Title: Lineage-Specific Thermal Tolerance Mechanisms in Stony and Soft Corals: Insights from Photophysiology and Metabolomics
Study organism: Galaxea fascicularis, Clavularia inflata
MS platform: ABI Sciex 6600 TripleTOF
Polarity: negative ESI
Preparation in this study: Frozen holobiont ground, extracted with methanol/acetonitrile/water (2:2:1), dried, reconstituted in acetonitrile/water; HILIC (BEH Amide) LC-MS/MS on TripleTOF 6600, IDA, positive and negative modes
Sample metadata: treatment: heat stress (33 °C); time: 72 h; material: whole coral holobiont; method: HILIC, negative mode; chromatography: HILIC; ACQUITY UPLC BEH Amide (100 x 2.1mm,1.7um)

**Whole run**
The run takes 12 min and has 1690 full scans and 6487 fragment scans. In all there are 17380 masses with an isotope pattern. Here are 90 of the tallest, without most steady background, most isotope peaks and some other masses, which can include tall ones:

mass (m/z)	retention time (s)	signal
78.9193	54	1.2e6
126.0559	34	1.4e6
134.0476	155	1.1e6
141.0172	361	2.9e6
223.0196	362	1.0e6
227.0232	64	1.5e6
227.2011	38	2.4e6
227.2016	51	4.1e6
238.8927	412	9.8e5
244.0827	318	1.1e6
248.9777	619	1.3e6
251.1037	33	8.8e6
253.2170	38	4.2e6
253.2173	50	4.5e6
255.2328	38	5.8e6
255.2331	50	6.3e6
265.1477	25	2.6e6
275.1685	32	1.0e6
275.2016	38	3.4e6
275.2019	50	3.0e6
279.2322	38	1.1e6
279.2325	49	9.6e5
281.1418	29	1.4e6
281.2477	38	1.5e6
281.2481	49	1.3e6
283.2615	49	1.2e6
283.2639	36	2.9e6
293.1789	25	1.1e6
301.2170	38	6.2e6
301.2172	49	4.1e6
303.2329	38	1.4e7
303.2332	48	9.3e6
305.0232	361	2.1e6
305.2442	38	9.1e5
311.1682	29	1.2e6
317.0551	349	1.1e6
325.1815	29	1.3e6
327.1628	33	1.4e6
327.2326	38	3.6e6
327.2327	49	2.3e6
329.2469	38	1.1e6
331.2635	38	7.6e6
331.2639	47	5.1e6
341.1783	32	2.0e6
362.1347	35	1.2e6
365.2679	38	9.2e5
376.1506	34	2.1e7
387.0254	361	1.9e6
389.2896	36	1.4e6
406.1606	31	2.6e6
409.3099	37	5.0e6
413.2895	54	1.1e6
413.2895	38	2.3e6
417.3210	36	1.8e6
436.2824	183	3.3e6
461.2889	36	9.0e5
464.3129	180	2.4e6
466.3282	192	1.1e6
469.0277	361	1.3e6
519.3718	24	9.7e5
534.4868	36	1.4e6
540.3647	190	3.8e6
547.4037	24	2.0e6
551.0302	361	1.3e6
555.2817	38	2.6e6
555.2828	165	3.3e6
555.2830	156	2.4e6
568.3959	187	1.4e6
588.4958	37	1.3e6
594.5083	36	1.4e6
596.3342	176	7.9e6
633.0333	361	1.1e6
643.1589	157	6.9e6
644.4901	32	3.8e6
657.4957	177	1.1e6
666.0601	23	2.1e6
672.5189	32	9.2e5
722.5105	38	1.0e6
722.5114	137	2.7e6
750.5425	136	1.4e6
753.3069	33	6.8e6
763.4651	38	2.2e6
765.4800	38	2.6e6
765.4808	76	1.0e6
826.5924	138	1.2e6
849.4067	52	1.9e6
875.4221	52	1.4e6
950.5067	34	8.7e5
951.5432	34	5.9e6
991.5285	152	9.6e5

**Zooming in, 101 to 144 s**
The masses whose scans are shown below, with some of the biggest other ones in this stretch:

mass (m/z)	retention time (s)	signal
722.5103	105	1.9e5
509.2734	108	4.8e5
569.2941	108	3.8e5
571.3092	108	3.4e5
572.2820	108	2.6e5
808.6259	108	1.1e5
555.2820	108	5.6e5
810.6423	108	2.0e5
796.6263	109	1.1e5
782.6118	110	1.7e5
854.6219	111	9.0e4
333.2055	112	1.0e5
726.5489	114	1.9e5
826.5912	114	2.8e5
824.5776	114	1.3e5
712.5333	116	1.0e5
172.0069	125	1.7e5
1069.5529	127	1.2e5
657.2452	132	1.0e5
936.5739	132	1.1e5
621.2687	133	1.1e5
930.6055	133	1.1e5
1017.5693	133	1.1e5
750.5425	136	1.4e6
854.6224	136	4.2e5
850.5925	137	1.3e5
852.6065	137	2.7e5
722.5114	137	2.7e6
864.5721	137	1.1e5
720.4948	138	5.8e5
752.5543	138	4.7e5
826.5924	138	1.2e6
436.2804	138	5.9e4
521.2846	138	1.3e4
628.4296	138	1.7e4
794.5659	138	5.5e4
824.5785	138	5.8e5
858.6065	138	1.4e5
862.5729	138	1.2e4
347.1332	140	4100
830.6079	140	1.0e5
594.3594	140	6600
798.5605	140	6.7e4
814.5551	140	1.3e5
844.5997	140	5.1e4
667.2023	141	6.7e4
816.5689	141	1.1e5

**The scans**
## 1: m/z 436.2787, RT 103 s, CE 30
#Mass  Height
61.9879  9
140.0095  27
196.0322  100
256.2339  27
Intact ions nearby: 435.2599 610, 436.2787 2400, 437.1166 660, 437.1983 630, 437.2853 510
The ion is C21H43NO6P-. A better scan would help confirm this.

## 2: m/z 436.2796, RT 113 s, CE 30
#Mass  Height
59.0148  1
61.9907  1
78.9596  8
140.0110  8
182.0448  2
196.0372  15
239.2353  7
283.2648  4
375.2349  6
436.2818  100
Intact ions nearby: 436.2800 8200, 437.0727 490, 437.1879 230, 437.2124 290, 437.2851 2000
The ion is C21H43NO6P-. Likely class: Glycerophospholipids.

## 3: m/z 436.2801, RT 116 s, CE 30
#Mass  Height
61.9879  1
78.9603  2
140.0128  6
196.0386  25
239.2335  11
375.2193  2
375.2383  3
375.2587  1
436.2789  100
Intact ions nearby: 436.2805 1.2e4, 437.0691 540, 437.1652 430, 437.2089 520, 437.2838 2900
The ion is C21H43NO6P-. Likely class: Glycerophospholipids.

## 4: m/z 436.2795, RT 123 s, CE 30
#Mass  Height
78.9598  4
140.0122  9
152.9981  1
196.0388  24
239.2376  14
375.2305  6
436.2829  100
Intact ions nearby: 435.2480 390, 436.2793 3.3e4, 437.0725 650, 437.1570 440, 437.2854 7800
Assigned ions: 375.2305 C19H36O5P-, 239.2376 C16H31O-, 78.9598 O3P-. A weak lead: LPE O-16:1, C21H44NO6P, [M-H]-.

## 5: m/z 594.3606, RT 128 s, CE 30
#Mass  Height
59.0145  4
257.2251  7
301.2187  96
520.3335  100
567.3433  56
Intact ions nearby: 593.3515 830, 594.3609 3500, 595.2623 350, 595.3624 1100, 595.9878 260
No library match. Formula candidates: C32H52NO9- 0.47; C39H48NO4- 0.09.

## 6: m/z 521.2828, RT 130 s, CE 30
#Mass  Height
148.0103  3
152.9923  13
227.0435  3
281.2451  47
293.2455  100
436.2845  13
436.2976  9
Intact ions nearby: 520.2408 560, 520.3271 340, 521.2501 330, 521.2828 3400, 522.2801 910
Peaks explained: 293.2455 C19H33O2-, 281.2451 C18H33O2-. Probably LPG 19:2, C25H47O9P, as [M-H]-.

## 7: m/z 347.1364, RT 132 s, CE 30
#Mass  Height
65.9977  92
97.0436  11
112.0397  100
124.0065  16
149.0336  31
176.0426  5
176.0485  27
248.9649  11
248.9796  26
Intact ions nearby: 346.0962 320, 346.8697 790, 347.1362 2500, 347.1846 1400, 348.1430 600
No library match. Formula candidates: C14H24N2O6P- 0.26. The spectrum may be mixed.

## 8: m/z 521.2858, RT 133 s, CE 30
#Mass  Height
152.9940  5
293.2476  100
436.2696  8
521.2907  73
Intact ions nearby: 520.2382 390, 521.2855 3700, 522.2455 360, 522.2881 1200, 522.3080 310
Assigned ions: 293.2476 C19H33O2-, 152.9940 C3H6O5P-. A weak lead: LPG 19:2, C25H47O9P, [M-H]-.

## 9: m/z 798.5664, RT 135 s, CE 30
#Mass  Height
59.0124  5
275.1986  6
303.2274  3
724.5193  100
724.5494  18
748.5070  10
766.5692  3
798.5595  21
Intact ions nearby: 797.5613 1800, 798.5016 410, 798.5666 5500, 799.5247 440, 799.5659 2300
Probably PC O-34:4, C42H78NO7P, as [M+CH3COO]-. A better scan would help confirm this.

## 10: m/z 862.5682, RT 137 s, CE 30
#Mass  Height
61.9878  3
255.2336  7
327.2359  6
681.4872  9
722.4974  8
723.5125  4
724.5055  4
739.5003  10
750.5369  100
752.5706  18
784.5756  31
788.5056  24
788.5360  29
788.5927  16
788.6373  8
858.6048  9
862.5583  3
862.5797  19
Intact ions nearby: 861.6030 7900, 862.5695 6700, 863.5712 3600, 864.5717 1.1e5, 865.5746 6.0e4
Best ion formula, uncertain: C46H86ClNO9P-. Another ion of the same compound would help confirm this.

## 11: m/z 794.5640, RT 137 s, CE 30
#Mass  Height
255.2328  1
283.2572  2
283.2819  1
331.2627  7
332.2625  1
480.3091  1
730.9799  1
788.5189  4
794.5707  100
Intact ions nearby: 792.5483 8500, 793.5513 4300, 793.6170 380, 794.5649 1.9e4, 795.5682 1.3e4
Likely formula C45H82NO8P ([M-H]-, ion C45H81NO8P-). Likely class: Glycerophospholipids.

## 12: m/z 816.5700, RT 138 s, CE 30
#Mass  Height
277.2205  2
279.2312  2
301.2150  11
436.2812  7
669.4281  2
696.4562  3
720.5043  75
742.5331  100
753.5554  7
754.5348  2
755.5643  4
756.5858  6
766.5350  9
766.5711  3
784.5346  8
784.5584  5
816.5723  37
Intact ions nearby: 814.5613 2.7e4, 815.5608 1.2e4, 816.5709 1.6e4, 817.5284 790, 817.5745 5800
A weak lead: PC 34:3, C42H78NO8P, [M+CH3COO]-. The selected precursor is its M+2 isotope peak.

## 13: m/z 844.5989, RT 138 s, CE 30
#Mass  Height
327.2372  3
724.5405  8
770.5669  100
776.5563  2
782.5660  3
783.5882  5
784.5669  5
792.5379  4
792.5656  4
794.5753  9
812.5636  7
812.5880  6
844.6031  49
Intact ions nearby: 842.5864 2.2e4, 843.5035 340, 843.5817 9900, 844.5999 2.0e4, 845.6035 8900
Assigned product ions: 812.5880 C45H83NO9P-, 783.5882 C45H84O8P-, 770.5669 C43H81NO8P-. Probably PC 36:2, C44H84NO8P, as [M+CH3COO]-.

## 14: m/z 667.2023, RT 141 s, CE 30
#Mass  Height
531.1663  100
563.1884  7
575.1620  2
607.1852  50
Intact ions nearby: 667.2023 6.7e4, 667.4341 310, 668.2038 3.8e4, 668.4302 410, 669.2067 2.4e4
Best ion formula, uncertain: C34H35O14-.

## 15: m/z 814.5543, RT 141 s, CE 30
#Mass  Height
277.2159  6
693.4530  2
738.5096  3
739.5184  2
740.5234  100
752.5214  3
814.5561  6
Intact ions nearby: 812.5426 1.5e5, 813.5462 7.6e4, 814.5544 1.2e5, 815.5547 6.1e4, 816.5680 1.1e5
Likely formula C42H78NO8P ([M+CH3COO]-, ion C44H81NO10P-). Likely class: Glycerophospholipids.

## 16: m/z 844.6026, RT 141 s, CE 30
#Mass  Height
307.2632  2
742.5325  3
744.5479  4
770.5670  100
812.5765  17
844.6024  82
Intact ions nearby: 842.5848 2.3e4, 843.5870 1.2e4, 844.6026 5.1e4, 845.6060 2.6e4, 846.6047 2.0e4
Likely formula C44H84NO8P ([M+CH3COO]-, ion C46H87NO10P-). Likely class: Glycerophospholipids.

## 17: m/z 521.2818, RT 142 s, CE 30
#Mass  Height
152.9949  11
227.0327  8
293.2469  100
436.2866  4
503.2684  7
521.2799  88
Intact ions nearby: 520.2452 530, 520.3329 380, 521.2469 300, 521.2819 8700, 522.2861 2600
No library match. Formula candidates: C22H41N4O10- 0.26.

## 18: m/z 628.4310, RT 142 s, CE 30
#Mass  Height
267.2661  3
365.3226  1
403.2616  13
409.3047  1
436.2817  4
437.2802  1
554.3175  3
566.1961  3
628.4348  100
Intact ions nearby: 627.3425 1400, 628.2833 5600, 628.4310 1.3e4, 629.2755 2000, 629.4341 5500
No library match. Formula candidates: C34H63NO7P- 0.51. Top candidate: [M-H]- of C34H64NO7P. Under C34H63NO7P-: assigned product ions: 437.2802 C25H42O4P-, 436.2817 C21H43NO6P-, 403.2616 C21H40O5P-, 267.2661 C18H35O-.

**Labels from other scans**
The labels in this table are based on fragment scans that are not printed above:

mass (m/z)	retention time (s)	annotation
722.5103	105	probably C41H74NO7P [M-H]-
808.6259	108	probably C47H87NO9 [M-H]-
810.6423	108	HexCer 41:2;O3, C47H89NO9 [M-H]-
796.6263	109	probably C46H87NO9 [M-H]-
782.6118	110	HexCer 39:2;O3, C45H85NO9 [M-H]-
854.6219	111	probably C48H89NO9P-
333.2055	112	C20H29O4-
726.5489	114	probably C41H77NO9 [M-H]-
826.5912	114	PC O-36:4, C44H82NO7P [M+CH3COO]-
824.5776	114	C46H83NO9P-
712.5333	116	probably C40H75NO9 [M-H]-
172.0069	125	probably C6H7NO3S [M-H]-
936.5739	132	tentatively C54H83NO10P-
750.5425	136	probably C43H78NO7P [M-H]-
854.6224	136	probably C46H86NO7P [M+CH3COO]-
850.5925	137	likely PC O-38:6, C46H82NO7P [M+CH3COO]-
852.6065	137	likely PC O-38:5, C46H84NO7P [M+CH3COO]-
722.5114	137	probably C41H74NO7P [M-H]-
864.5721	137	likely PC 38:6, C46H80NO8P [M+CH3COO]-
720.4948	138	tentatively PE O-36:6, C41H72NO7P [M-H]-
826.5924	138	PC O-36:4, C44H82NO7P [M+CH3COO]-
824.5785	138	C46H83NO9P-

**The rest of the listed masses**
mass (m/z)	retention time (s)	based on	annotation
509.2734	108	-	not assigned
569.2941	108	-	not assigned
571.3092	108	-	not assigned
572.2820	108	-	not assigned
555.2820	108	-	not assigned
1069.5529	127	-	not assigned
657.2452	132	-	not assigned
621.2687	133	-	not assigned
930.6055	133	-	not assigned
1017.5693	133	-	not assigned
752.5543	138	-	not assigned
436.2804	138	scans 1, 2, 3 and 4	tentatively LPE O-16:1, C21H44NO6P [M-H]-
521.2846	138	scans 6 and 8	likely LPG 19:2, C25H47O9P [M-H]-
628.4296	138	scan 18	not assigned
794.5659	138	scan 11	probably C45H82NO8P [M-H]-
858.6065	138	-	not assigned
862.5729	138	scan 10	tentatively C46H86ClNO9P-
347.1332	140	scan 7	not assigned
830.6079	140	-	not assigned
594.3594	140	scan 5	not assigned
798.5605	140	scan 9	likely PC O-34:4, C42H78NO7P [M+CH3COO]-
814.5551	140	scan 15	probably C42H78NO8P [M+CH3COO]-
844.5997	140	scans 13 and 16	likely PC 36:2, C44H84NO8P [M+CH3COO]-
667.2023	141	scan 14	tentatively C34H35O14-
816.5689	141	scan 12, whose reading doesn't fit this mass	not assigned